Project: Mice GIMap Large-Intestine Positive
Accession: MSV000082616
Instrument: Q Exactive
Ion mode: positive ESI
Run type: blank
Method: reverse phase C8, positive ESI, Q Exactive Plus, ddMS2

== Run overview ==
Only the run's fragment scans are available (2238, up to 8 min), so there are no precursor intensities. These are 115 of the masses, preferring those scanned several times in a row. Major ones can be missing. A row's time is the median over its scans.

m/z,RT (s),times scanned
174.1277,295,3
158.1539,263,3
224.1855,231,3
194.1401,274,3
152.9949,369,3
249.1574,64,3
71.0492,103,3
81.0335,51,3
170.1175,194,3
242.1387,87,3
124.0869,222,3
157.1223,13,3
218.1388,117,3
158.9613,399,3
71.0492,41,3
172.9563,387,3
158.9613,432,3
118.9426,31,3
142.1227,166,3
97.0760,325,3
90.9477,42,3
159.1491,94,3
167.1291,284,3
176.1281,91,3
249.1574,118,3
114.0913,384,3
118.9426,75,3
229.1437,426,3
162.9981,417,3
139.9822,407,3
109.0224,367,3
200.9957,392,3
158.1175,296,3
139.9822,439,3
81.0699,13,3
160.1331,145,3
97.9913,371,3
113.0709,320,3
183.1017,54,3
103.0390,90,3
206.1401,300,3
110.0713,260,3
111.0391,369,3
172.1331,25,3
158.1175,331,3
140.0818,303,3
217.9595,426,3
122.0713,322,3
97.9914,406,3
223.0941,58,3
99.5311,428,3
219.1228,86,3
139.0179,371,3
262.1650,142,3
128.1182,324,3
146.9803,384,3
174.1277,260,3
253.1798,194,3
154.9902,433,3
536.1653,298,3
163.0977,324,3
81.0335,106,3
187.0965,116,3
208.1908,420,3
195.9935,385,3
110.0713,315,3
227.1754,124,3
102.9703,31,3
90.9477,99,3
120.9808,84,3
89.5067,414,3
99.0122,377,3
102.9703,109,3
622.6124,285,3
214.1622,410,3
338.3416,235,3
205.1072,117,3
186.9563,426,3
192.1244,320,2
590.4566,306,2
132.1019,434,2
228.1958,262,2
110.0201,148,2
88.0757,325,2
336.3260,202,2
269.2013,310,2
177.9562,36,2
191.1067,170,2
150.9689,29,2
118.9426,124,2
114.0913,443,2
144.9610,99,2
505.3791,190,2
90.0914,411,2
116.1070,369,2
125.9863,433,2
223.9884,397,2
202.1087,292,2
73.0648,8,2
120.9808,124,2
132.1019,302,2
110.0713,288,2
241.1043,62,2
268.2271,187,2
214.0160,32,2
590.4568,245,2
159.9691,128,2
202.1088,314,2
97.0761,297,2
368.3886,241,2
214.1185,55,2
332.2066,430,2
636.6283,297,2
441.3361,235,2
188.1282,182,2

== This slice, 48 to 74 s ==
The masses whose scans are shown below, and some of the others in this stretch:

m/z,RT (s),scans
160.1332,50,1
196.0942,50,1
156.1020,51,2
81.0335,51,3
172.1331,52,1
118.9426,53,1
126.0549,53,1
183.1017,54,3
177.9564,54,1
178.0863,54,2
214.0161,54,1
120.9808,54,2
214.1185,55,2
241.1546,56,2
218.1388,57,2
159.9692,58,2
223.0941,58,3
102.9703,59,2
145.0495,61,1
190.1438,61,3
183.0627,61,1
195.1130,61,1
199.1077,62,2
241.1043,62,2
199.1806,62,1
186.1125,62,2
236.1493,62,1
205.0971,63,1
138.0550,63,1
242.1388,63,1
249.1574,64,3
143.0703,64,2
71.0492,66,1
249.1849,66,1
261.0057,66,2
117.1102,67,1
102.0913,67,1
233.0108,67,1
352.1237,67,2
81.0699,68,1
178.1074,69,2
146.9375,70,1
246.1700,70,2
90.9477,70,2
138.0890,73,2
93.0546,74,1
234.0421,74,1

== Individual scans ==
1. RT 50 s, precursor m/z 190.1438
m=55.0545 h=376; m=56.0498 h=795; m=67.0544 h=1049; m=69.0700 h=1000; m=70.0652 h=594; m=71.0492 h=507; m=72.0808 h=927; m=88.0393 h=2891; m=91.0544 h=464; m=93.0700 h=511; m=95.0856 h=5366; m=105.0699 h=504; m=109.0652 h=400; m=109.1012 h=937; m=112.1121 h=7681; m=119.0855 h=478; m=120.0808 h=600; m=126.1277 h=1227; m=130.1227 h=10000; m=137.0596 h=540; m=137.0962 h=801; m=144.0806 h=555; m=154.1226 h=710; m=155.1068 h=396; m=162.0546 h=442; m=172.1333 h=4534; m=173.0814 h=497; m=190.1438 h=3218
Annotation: Ion formula C9H20NO3+; adduct and structure open.
Peaks:
- 56.0498 C3H6N+ (loss of C6H14O3)
- 67.0544 C5H7+
- 69.0700 C5H9+ (loss of C4H11NO3)
- 70.0652 C4H8N+ (loss of C5H12O3)
- 71.0492 C4H7O+ (loss of C5H13NO2)
- 72.0808 C4H10N+ (loss of C5H10O3)
- 88.0393 C3H6NO2+ (loss of C6H14O)
- 91.0544 C7H7+
- 93.0700 C7H9+
- 95.0856 C7H11+
- 105.0699 C8H9+
- 109.1012 C8H13+
- 112.1121 C7H14N+ (loss of C2H6O3)
- 119.0855 C9H11+
- 120.0808 C8H10N+
- 126.1277 C8H16N+ (loss of CH2O2 + H2O)
- 130.1227 C7H16NO+ (loss of C2H4O2)
- 137.0962 C9H13O+ (loss of 2 H2O + NH3)
- 154.1226 C9H16NO+ (loss of 2 H2O)
- 172.1333 C9H18NO2+ (loss of H2O)
- 190.1438 precursor

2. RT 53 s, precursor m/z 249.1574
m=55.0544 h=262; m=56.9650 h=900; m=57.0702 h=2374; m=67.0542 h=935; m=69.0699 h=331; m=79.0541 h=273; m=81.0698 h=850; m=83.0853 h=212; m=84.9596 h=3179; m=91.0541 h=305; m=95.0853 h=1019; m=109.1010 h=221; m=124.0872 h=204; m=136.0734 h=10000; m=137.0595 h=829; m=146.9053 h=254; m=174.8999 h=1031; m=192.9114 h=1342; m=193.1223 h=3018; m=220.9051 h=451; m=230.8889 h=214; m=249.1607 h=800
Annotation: Ion formula C12H22N2NaO2+; adduct and structure open.
Peaks:
- 57.0702 C4H9+ (loss of C8H13N2NaO2)
- 67.0542 C5H7+ (loss of C7H15N2NaO2)
- 81.0698 C6H9+ (loss of C6H13N2NaO2)
- 95.0853 C7H11+ (loss of C5H11N2NaO2)
- 136.0734 C6H11NNaO+ (loss of C6H11NO)
- 137.0595 C8H9O2+
- 193.1223 C12H17O2+

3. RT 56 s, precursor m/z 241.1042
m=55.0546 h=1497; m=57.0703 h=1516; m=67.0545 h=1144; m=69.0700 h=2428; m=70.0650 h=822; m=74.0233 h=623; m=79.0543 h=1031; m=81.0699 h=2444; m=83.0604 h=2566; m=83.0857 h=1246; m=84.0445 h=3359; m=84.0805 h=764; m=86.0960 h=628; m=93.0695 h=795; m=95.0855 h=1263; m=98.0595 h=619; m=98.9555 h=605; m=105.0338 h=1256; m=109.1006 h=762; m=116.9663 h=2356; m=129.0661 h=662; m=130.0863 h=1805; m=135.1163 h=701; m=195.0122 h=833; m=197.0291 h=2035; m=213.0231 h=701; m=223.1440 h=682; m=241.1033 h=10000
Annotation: Candidate ion formulas, none certain: C8H13N6O3+ 0.14. By mass alone: 95.0855 C7H11+, 86.0960 C5H12N+, 84.0805 C5H10N+, 84.0445 C4H6NO+, 83.0857 C6H11+, 83.0604 C4H7N2+, 81.0699 C6H9+, 79.0543 C6H7+, 74.0233 C2H4NO2+, 70.0650 C4H8N+, 69.0700 C5H9+, 67.0545 C5H7+, 57.0703 C4H9+, 55.0546 C4H7+. Possible markers: 86.0960 (leucine or isoleucine immonium), 84.0805 (lysine or pipecolate immonium), 84.0445 (glutamate or glutamine fragment).

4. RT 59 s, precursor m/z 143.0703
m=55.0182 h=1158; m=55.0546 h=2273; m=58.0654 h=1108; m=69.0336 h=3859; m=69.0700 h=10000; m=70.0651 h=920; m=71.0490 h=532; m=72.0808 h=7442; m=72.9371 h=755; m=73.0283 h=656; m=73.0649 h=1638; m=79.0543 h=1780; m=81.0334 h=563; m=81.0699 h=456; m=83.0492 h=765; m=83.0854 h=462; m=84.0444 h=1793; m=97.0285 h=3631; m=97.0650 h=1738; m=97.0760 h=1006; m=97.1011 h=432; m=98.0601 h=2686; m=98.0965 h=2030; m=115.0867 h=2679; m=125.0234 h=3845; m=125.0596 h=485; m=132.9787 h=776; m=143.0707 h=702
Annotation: Ion formula C7H11O3+; adduct and structure open.
Peaks:
- 55.0182 C3H3O+ (loss of C4H8O2)
- 55.0546 C4H7+ (loss of C3H4O3)
- 69.0336 C4H5O+ (loss of C3H6O2)
- 69.0700 C5H9+ (loss of C2H2O3)
- 71.0490 C4H7O+ (loss of C3H4O2)
- 73.0283 C3H5O2+ (loss of C4H6O)
- 73.0649 C4H9O+ (loss of C3H2O2)
- 79.0543 C6H7+ (loss of CH2O2 + H2O)
- 81.0334 C5H5O+ (loss of C2H6O2)
- 81.0699 C6H9+ (loss of CH2O3)
- 83.0492 C5H7O+ (loss of C2H4O2)
- 97.0285 C5H5O2+ (loss of C2H6O)
- 97.0650 C6H9O+ (loss of CH2O2)
- 125.0596 C7H9O2+ (loss of H2O)
- 143.0707 precursor

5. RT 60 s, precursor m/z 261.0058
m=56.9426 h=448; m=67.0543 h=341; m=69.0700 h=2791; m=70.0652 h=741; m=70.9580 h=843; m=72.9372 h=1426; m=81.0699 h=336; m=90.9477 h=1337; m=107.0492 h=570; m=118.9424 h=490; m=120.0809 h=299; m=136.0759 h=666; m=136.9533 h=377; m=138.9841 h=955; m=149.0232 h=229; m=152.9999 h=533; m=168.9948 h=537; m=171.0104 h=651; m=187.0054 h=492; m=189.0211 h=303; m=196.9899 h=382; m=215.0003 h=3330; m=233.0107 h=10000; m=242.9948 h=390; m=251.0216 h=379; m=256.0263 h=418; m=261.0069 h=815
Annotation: Probably not a sample metabolite as such: iron adduct ion, FeC8H13O6+.

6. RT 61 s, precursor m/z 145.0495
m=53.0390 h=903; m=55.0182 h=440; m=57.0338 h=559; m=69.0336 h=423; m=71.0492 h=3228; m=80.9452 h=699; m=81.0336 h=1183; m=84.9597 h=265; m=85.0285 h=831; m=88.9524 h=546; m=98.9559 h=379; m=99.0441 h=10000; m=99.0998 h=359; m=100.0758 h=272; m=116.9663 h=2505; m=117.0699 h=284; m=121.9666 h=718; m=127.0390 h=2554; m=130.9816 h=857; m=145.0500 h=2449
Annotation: Ion formula C6H9O4+; adduct and structure open.
Peaks:
- 53.0390 C4H5+ (loss of C2H4O4)
- 55.0182 C3H3O+ (loss of C3H6O3)
- 57.0338 C3H5O+ (loss of C3H4O3)
- 69.0336 C4H5O+ (loss of C2H4O3)
- 71.0492 C4H7O+ (loss of C2H2O3)
- 81.0336 C5H5O+ (loss of CH2O2 + H2O)
- 85.0285 C4H5O2+ (loss of C2H4O2)
- 99.0441 C5H7O2+ (loss of CH2O2)
- 127.0390 C6H7O3+ (loss of H2O)
- 145.0500 precursor

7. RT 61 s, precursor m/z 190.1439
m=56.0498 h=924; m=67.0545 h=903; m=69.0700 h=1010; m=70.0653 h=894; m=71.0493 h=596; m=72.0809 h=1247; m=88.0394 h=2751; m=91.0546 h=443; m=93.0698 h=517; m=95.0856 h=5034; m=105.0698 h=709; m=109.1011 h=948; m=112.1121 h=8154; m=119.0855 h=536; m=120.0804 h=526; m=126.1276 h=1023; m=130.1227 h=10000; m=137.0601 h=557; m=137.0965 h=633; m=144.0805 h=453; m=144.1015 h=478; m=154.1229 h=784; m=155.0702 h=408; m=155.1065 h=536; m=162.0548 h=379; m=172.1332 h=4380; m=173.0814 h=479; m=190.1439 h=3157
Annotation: Ion formula C9H20NO3+; adduct and structure open.
Peaks:
- 56.0498 C3H6N+ (loss of C6H14O3)
- 67.0545 C5H7+
- 69.0700 C5H9+ (loss of C4H11NO3)
- 70.0653 C4H8N+ (loss of C5H12O3)
- 71.0493 C4H7O+ (loss of C5H13NO2)
- 72.0809 C4H10N+ (loss of C5H10O3)
- 88.0394 C3H6NO2+ (loss of C6H14O)
- 91.0546 C7H7+
- 93.0698 C7H9+
- 95.0856 C7H11+
- 105.0698 C8H9+
- 109.1011 C8H13+
- 112.1121 C7H14N+ (loss of C2H6O3)
- 119.0855 C9H11+
- 120.0804 C8H10N+
- 126.1276 C8H16N+ (loss of CH2O2 + H2O)
- 130.1227 C7H16NO+ (loss of C2H4O2)
- 137.0965 C9H13O+ (loss of 2 H2O + NH3)
- 144.1015 C7H14NO2+ (loss of C2H6O)
- 154.1229 C9H16NO+ (loss of 2 H2O)
- 155.1065 C9H15O2+ (loss of H2O + NH3)
- 172.1332 C9H18NO2+ (loss of H2O)
- 190.1439 precursor

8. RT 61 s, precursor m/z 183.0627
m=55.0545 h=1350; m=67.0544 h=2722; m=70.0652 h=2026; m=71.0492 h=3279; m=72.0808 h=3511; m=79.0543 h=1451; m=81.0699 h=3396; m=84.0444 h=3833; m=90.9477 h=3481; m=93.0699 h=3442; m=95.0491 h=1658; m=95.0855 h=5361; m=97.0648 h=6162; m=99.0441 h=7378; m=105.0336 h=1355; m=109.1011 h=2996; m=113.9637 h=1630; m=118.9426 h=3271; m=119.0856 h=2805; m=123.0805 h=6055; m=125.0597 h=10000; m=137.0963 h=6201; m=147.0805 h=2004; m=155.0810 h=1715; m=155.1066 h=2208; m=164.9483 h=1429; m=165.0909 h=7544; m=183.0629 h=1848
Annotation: By mass alone: 99.0441 C5H7O2+, 97.0648 C6H9O+, 81.0699 C6H9+, 71.0492 C4H7O+, 67.0544 C5H7+, 55.0545 C4H7+.

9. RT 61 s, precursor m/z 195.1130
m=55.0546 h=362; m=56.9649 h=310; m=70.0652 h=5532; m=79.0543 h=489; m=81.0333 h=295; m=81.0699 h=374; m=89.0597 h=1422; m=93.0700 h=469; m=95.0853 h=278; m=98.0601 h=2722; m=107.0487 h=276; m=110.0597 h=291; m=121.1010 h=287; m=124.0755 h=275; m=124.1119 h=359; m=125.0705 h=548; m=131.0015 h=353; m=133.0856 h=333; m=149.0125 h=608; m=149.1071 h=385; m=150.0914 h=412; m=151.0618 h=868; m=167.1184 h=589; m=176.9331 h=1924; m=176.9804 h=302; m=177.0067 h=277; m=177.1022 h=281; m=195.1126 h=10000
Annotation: Ion formula C10H15N2O2+; adduct and structure open.
Structure candidates for C10H14N2O2 [M+H]+, most likely first:
- O=C1C2CCCN2C(=O)C2CCCN12, p=0.33
- something else, p=0.67
Peaks:
- 55.0546 C4H7+ (loss of C6H8N2O2)
- 70.0652 C4H8N+ (loss of C6H7NO2)
- 79.0543 C6H7+ (loss of C4H8N2O2)
- 81.0333 C5H5O+ (loss of C5H10N2O)
- 81.0699 C6H9+ (loss of C4H6N2O2)
- 93.0700 C7H9+ (loss of C3H6N2O2)
- 95.0853 C7H11+ (loss of C3H4N2O2)
- 98.0601 C5H8NO+ (loss of C5H7NO)
- 107.0487 C7H7O+ (loss of C3H8N2O)
- 110.0597 C6H8NO+ (loss of C4H7NO)
- 121.1010 C9H13+ (loss of CH2N2O2)
- 124.0755 C7H10NO+ (loss of C3H5NO)
- 124.1119 C8H14N+ (loss of C2HNO2)
- 125.0705 C6H9N2O+ (loss of C4H6O)
- 149.1071 C9H13N2+ (loss of CH2O2)
- 150.0914 C9H12NO+ (loss of CH3NO)
- 151.0618 C8H9NO2+•
- 167.1184 C9H15N2O+ (loss of CO)
- 177.1022 C10H13N2O+ (loss of H2O)
- 195.1126 precursor

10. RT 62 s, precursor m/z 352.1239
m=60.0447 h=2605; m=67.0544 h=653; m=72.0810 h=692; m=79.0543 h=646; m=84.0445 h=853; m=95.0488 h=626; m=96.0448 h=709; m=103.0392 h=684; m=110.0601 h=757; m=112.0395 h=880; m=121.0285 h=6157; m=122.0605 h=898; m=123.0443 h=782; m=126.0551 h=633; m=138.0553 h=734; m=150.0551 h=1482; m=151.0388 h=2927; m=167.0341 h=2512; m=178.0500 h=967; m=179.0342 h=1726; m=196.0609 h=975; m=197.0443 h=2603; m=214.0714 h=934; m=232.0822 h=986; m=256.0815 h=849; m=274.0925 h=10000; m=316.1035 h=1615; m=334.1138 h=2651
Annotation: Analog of Aceneuramic acid (CC(=O)NC(C(O)CC(=O)C(=O)O)C(O)C(O)C(O)CO); mass difference +42.0106, +C2H2O. Ion C13H22NO10+, neutral C13H21NO10. Treat the relationship as a lead only.
Peaks:
- 60.0447 C2H6NO+
- 67.0544 C5H7+
- 84.0445 C4H6NO+
- 95.0488 C6H7O+
- 96.0448 C5H6NO+
- 103.0392 C4H7O3+
- 110.0601 C6H8NO+
- 112.0395 C5H6NO2+
- 121.0285 C7H5O2+
- 122.0605 C7H8NO+
- 123.0443 C7H7O2+
- 126.0551 C6H8NO2+
- 138.0553 C7H8NO2+
- 150.0551 C8H8NO2+
- 151.0388 C8H7O3+
- 167.0341 C8H7O4+
- 178.0500 C9H8NO3+
- 179.0342 C9H7O4+
- 214.0714 C9H12NO5+ (loss of C4H10O5)
- 232.0822 C9H14NO6+ (loss of C4H8O4)
- 256.0815 C11H14NO6+
- 274.0925 C11H16NO7+ (loss of C2H6O3)
- 316.1035 C13H18NO8+ (loss of 2 H2O)
- 334.1138 C13H20NO9+ (loss of H2O)

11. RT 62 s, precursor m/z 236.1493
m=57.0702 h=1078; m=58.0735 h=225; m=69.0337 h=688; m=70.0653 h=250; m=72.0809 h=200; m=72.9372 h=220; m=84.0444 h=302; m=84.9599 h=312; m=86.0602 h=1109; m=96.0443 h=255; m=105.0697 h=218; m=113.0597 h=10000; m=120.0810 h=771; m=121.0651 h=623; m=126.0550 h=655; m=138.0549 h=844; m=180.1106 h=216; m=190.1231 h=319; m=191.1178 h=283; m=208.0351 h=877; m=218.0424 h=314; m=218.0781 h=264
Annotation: Best ion formula, uncertain: C10H22NO5+.
Structure candidates for C10H18O5 [M+NH4]+, most likely first:
- 2-[2-(2-hydroxyethoxy)ethoxy]ethyl 2-methylprop-2-enoate, C=C(C)C(=O)OCCOCCOCCO, p=0.21
- something else, p=0.79
Peaks:
- 57.0702 C4H9+ (loss of C6H13NO5)
- 69.0337 C4H5O+
- 113.0597 C6H9O2+
- 121.0651 C8H9O+

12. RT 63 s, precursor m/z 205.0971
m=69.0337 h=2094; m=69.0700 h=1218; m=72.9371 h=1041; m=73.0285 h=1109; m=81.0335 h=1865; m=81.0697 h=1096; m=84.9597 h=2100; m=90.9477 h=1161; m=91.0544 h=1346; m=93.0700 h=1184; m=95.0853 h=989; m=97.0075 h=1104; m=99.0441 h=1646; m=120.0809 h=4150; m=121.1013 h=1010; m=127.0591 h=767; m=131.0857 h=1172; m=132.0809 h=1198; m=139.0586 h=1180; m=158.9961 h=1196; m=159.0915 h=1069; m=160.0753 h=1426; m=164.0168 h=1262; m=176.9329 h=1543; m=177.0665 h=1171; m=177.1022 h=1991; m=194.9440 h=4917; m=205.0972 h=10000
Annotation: Ion C11H13N2O2+, likely [M+H]+ of C11H12N2O2; structure open.
Structure candidates, most likely first:
- Glycyl-phenylalanine, NCC(=O)NC(Cc1ccccc1)C(=O)O as [M+H-H2O]+, p=0.07
- 3-benzylpiperazine-2,6-dione, O=C1CNC(Cc2ccccc2)C(=O)N1 as [M+H]+, p=0.03
- something else, p=0.90
Peaks:
- 69.0337 C4H5O+ (loss of C7H8N2O)
- 69.0700 C5H9+ (loss of C6H4N2O2)
- 73.0285 C3H5O2+ (loss of C8H8N2)
- 81.0335 C5H5O+ (loss of C6H8N2O)
- 81.0697 C6H9+ (loss of C5H4N2O2)
- 91.0544 C7H7+ (loss of C4H6N2O2)
- 93.0700 C7H9+ (loss of C4H4N2O2)
- 95.0853 C7H11+ (loss of C4H2N2O2)
- 99.0441 C5H7O2+ (loss of C6H6N2)
- 120.0809 C8H10N+ (loss of C3H3NO2)
- 121.1013 C9H13+ (loss of C2N2O2)
- 131.0857 C10H11+ (loss of CH2N2O2)
- 132.0809 C9H10N+ (loss of C2H3NO2)
- 159.0915 C10H11N2+ (loss of CH2O2)
- 160.0753 C10H10NO+ (loss of CH3NO)
- 177.0665 C9H9N2O2+ (loss of C2H4)
- 177.1022 C10H13N2O+ (loss of CO)
- 205.0972 precursor

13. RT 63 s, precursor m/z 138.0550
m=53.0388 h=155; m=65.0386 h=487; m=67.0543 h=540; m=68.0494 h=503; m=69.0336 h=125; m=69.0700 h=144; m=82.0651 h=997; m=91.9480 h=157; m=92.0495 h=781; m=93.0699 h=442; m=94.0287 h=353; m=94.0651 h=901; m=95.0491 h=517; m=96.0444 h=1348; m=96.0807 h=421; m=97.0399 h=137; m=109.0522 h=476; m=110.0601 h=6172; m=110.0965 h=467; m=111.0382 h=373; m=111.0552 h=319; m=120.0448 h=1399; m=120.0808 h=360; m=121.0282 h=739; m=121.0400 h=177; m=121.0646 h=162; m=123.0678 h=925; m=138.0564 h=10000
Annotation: Ion formula C7H8NO2+; adduct and structure open. May be an in-source fragment.
Peaks:
- 65.0386 C5H5+ (loss of C2H3NO2)
- 67.0543 C5H7+ (loss of C2HNO2)
- 68.0494 C4H6N+ (loss of C3H2O2)
- 82.0651 C5H8N+ (loss of C2O2)
- 92.0495 C6H6N+ (loss of CH2O2)
- 94.0287 C5H4NO+ (loss of C2H4O)
- 94.0651 C6H8N+ (loss of CO2)
- 95.0491 C6H7O+ (loss of HNCO)
- 96.0444 C5H6NO+ (loss of C2H2O)
- 110.0601 C6H8NO+ (loss of CO)
- 120.0448 C7H6NO+ (loss of H2O)
- 121.0282 C7H5O2+ (loss of NH3)
- 138.0564 precursor

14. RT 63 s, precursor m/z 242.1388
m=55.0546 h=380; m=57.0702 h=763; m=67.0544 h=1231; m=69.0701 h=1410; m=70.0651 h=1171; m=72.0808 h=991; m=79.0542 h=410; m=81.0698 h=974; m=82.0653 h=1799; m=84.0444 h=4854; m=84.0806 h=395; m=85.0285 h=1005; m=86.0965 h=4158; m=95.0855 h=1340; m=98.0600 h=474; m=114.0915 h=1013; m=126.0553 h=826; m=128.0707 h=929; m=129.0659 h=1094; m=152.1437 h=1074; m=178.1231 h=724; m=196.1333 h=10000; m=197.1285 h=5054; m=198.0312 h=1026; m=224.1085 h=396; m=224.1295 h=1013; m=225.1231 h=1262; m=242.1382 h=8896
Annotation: Ion C12H20NO4+, likely [M+H]+ of C12H19NO4; structure open.
Peaks:
- 57.0702 C4H9+ (loss of C8H11NO4)
- 67.0544 C5H7+ (loss of C7H13NO4)
- 69.0701 C5H9+ (loss of C7H11NO4)
- 70.0651 C4H8N+ (loss of C8H12O4)
- 72.0808 C4H10N+ (loss of C8H10O4)
- 79.0542 C6H7+ (loss of C6H13NO4)
- 81.0698 C6H9+ (loss of C6H11NO4)
- 82.0653 C5H8N+ (loss of C7H12O4)
- 84.0444 C4H6NO+ (loss of C8H14O3)
- 85.0285 C4H5O2+ (loss of C8H15NO2)
- 86.0965 C5H12N+ (loss of C7H8O4)
- 95.0855 C7H11+ (loss of C5H9NO4)
- 98.0600 C5H8NO+ (loss of C7H12O3)
- 114.0915 C6H12NO+ (loss of C6H8O3)
- 126.0553 C6H8NO2+ (loss of C6H12O2)
- 128.0707 C6H10NO2+ (loss of C6H10O2)
- 152.1437 C10H18N+ (loss of C2H2O4)
- 178.1231 C11H16NO+ (loss of CH2O2 + H2O)
- 196.1333 C11H18NO2+ (loss of CH2O2)
- 242.1382 precursor

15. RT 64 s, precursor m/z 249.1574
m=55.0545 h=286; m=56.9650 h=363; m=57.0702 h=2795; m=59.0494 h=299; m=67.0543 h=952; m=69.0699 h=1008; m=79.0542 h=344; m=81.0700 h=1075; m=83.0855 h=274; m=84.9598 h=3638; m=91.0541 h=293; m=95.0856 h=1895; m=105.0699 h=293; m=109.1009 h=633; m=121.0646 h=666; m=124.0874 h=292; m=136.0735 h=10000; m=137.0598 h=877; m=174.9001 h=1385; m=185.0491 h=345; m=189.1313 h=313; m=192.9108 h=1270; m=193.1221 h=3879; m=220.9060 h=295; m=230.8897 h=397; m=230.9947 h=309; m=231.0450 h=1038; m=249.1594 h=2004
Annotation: Ion formula C12H22N2NaO2+; adduct and structure open.
Peaks:
- 57.0702 C4H9+ (loss of C8H13N2NaO2)
- 67.0543 C5H7+ (loss of C7H15N2NaO2)
- 69.0699 C5H9+ (loss of C7H13N2NaO2)
- 81.0700 C6H9+ (loss of C6H13N2NaO2)
- 95.0856 C7H11+ (loss of C5H11N2NaO2)
- 109.1009 C8H13+ (loss of C4H9N2NaO2)
- 121.0646 C8H9O+
- 136.0735 C6H11NNaO+ (loss of C6H11NO)
- 137.0598 C8H9O2+
- 193.1221 C12H17O2+
- 249.1594 precursor

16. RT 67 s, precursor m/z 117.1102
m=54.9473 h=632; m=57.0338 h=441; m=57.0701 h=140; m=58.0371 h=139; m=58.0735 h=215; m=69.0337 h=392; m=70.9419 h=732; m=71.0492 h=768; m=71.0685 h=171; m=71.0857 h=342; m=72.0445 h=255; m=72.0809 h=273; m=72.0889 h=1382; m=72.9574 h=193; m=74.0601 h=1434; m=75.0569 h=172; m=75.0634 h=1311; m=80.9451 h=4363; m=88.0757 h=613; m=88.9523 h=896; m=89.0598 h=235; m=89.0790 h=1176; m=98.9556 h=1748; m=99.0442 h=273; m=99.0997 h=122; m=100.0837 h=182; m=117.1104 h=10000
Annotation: Precursor loses C2H4 to 89.0790, C3H6 to 75.0634, CH3NO to 72.0889.

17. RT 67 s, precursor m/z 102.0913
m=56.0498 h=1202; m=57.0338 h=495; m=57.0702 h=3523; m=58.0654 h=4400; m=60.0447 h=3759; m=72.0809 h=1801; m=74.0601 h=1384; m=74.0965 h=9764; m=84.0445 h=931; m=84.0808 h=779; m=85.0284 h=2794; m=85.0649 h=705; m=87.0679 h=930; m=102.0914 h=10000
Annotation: Ion formula C5H12NO+; adduct and structure open.
Peaks:
- 56.0498 C3H6N+ (loss of C2H6O)
- 57.0338 C3H5O+ (loss of C2H7N)
- 57.0702 C4H9+ (loss of CH3NO)
- 58.0654 C3H8N+ (loss of C2H4O)
- 60.0447 C2H6NO+ (loss of C3H6)
- 72.0809 C4H10N+ (loss of CH2O)
- 74.0601 C3H8NO+ (loss of C2H4)
- 74.0965 C4H12N+ (loss of CO)
- 84.0808 C5H10N+ (loss of H2O)
- 85.0649 C5H9O+ (loss of NH3)
- 102.0914 precursor

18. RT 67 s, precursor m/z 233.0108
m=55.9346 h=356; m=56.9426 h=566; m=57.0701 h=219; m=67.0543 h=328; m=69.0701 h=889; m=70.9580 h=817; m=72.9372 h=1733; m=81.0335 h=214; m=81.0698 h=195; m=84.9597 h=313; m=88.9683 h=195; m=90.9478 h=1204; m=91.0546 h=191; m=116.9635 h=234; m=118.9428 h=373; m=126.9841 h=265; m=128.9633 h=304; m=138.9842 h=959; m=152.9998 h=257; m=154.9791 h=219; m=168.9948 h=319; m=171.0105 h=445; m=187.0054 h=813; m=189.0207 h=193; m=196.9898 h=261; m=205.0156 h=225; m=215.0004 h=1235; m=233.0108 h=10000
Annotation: Precursor loses H2O to 215.0004, CH2O2 to 187.0054, CH2O2 + H2O to 168.9948, C6H10O5 to 70.9580. By mass alone: 91.0546 C7H7+, 81.0698 C6H9+, 81.0335 C5H5O+, 67.0543 C5H7+.

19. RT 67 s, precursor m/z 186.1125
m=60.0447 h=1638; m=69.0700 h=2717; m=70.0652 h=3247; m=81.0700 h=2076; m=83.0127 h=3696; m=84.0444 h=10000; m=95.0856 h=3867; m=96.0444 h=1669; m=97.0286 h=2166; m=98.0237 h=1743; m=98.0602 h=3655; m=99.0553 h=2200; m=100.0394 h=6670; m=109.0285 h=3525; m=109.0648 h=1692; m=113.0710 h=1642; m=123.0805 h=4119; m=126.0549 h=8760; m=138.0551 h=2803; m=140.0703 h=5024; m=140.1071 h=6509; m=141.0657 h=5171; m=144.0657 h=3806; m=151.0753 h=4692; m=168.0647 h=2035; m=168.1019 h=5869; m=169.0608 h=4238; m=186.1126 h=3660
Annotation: Ion formula C9H16NO3+; adduct and structure open.
Peaks:
- 60.0447 C2H6NO+ (loss of C7H10O2)
- 69.0700 C5H9+ (loss of C4H7NO3)
- 70.0652 C4H8N+ (loss of C5H8O3)
- 81.0700 C6H9+ (loss of C3H7NO3)
- 83.0127 C4H3O2+ (loss of C5H13NO)
- 84.0444 C4H6NO+ (loss of C5H10O2)
- 95.0856 C7H11+ (loss of C2H5NO3)
- 96.0444 C5H6NO+ (loss of C4H10O2)
- 97.0286 C5H5O2+ (loss of C4H11NO)
- 98.0237 C4H4NO2+ (loss of C5H12O)
- 98.0602 C5H8NO+ (loss of C4H8O2)
- 100.0394 C4H6NO2+ (loss of C5H10O)
- 109.0285 C6H5O2+
- 109.0648 C7H9O+ (loss of C2H7NO2)
- 123.0805 C8H11O+ (loss of CH5NO2)
- 126.0549 C6H8NO2+ (loss of C3H8O)
- 138.0551 C7H8NO2+
- 140.0703 C7H10NO2+ (loss of C2H6O)
- 140.1071 C8H14NO+ (loss of CH2O2)
- 144.0657 C6H10NO3+ (loss of C3H6)
- 151.0753 C9H11O2+ (loss of H2O + NH3)
- 168.1019 C9H14NO2+ (loss of H2O)
- 186.1126 precursor

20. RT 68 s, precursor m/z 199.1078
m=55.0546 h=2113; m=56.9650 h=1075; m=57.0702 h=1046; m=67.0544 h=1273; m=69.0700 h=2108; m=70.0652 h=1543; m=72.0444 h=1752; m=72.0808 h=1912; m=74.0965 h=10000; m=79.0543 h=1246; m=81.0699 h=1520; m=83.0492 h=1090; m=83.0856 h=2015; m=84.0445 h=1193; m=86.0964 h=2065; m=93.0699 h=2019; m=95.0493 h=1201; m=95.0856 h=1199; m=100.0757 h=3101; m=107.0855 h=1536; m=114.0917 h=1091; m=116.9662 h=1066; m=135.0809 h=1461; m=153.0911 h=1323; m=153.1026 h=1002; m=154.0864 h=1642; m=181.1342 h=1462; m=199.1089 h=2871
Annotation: Ion formula C9H15N2O3+; adduct and structure open.
Peaks:
- 55.0546 C4H7+ (loss of C5H8N2O3)
- 57.0702 C4H9+ (loss of C5H6N2O3)
- 67.0544 C5H7+ (loss of C4H8N2O3)
- 69.0700 C5H9+ (loss of C4H6N2O3)
- 70.0652 C4H8N+ (loss of C5H7NO3)
- 72.0444 C3H6NO+ (loss of C6H9NO2)
- 72.0808 C4H10N+ (loss of C5H5NO3)
- 74.0965 C4H12N+ (loss of C5H3NO3)
- 79.0543 C6H7+ (loss of C3H8N2O3)
- 81.0699 C6H9+ (loss of C3H6N2O3)
- 83.0492 C5H7O+ (loss of C4H8N2O2)
- 83.0856 C6H11+ (loss of C3H4N2O3)
- 84.0445 C4H6NO+ (loss of C5H9NO2)
- 86.0964 C5H12N+ (loss of C4H3NO3)
- 93.0699 C7H9+ (loss of C2H6N2O3)
- 95.0493 C6H7O+ (loss of C3H8N2O2)
- 95.0856 C7H11+ (loss of C2H4N2O3)
- 100.0757 C5H10NO+ (loss of C4H5NO2)
- 107.0855 C8H11+ (loss of CH4N2O3)
- 114.0917 C6H12NO+ (loss of C3H3NO2)
- 153.1026 C8H13N2O+ (loss of CH2O2)
- 154.0864 C8H12NO2+ (loss of CH3NO)
- 199.1089 precursor

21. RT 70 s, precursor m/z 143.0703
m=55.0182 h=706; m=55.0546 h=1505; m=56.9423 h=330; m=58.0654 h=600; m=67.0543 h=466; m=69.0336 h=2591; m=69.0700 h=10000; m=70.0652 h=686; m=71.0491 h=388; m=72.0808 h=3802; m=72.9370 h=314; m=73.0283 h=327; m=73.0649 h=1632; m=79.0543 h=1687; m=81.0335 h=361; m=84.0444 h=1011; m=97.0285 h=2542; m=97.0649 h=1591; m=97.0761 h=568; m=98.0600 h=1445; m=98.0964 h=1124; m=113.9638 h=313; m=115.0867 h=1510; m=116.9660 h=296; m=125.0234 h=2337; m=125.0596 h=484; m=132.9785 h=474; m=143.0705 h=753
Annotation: Ion formula C7H11O3+; adduct and structure open.
Peaks:
- 55.0182 C3H3O+ (loss of C4H8O2)
- 55.0546 C4H7+ (loss of C3H4O3)
- 67.0543 C5H7+ (loss of C2H4O3)
- 69.0336 C4H5O+ (loss of C3H6O2)
- 69.0700 C5H9+ (loss of C2H2O3)
- 73.0649 C4H9O+ (loss of C3H2O2)
- 79.0543 C6H7+ (loss of CH2O2 + H2O)
- 97.0285 C5H5O2+ (loss of C2H6O)
- 97.0649 C6H9O+ (loss of CH2O2)
- 125.0596 C7H9O2+ (loss of H2O)
- 143.0705 precursor

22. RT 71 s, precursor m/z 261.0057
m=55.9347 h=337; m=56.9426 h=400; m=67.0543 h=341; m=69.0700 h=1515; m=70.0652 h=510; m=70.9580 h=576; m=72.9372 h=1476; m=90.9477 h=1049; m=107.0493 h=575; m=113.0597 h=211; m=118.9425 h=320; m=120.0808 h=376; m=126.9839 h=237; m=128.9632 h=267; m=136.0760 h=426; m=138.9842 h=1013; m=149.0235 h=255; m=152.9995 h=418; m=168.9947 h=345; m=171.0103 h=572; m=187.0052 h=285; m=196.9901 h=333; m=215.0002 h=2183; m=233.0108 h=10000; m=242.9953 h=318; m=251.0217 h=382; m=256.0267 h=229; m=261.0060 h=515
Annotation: Probably not a sample metabolite as such: iron adduct ion, FeC8H13O6+.

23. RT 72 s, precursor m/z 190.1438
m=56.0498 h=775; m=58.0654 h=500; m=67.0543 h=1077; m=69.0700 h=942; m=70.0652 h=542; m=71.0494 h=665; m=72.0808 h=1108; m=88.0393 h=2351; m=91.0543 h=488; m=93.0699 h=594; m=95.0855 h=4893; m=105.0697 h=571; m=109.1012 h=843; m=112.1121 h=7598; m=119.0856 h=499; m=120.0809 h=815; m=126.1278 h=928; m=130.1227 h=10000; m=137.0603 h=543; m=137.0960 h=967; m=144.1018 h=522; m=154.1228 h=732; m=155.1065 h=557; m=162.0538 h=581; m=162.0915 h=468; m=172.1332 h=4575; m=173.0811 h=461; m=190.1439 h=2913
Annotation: Ion C9H20NO3+, likely [M+H]+ of C9H19NO3; structure open. Class: Carboxylic acids and derivatives.
Structure candidates for C9H19NO3 [M+H]+, most likely first:
- CCCCCC(O)C(N)CC(=O)O (in silico), p=0.19
- CCCCC(O)CC(N)CC(=O)O (in silico), p=0.03
- something else, p=0.78
Peaks:
- 56.0498 C3H6N+ (loss of C6H14O3)
- 58.0654 C3H8N+ (loss of C6H12O3)
- 67.0543 C5H7+
- 69.0700 C5H9+ (loss of C4H11NO3)
- 70.0652 C4H8N+ (loss of C5H12O3)
- 71.0494 C4H7O+ (loss of C5H13NO2)
- 72.0808 C4H10N+ (loss of C5H10O3)
- 88.0393 C3H6NO2+ (loss of C6H14O)
- 91.0543 C7H7+
- 93.0699 C7H9+
- 95.0855 C7H11+
- 105.0697 C8H9+
- 109.1012 C8H13+
- 112.1121 C7H14N+ (loss of C2H6O3)
- 119.0856 C9H11+
- 120.0809 C8H10N+
- 126.1278 C8H16N+ (loss of CH2O2 + H2O)
- 130.1227 C7H16NO+ (loss of C2H4O2)
- 137.0960 C9H13O+ (loss of 2 H2O + NH3)
- 144.1018 C7H14NO2+ (loss of C2H6O)
- 154.1228 C9H16NO+ (loss of 2 H2O)
- 155.1065 C9H15O2+ (loss of H2O + NH3)
- 172.1332 C9H18NO2+ (loss of H2O)
- 190.1439 precursor

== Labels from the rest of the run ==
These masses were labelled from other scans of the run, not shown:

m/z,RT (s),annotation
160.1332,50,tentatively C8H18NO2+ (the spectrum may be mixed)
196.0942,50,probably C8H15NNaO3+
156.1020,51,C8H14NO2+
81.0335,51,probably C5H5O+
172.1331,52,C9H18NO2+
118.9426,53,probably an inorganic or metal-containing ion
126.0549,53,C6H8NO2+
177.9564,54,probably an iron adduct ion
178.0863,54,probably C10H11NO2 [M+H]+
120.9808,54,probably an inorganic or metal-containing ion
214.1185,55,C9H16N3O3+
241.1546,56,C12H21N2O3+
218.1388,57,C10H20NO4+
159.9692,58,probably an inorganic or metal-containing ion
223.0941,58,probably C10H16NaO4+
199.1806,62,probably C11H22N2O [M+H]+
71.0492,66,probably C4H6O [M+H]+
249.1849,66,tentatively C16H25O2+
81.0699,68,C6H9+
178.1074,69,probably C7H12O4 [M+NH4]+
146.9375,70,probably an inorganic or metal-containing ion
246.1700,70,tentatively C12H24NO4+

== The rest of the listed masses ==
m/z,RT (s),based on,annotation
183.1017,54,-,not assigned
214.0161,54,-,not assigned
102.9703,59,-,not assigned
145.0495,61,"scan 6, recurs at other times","C6H9O4+ (perhaps background, or a peak's tail)"
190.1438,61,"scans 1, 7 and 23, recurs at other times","probably C9H19NO3 [M+H]+ (perhaps background, or a peak's tail)"
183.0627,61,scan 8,not assigned
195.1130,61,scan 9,C10H15N2O2+
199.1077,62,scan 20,C9H15N2O3+
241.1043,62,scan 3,not assigned
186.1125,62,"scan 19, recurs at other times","C9H16NO3+ (perhaps background, or a peak's tail)"
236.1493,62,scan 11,tentatively C10H22NO5+
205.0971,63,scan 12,probably C11H12N2O2 [M+H]+
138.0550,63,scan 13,C7H8NO2+
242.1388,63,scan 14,probably C12H19NO4 [M+H]+
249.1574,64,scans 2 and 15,C12H22N2NaO2+
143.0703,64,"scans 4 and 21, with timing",probably [M+H-H2O]+ of the molecule that gives 178.1074 (C7H12O4)
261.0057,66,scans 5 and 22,probably an iron adduct ion
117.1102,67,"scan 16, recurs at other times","not assigned (perhaps background, or a peak's tail)"
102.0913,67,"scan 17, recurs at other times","C5H12NO+ (perhaps background, or a peak's tail)"
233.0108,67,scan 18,not assigned
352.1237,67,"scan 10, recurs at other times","C13H22NO10+ (perhaps background, or a peak's tail)"
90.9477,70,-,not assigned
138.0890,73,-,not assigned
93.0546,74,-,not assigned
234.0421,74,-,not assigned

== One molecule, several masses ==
- At 69 s, 2 masses probably come from one molecule, C7H12O4: 178.1074 [M+NH4]+ and 143.0703 [M+H-H2O]+.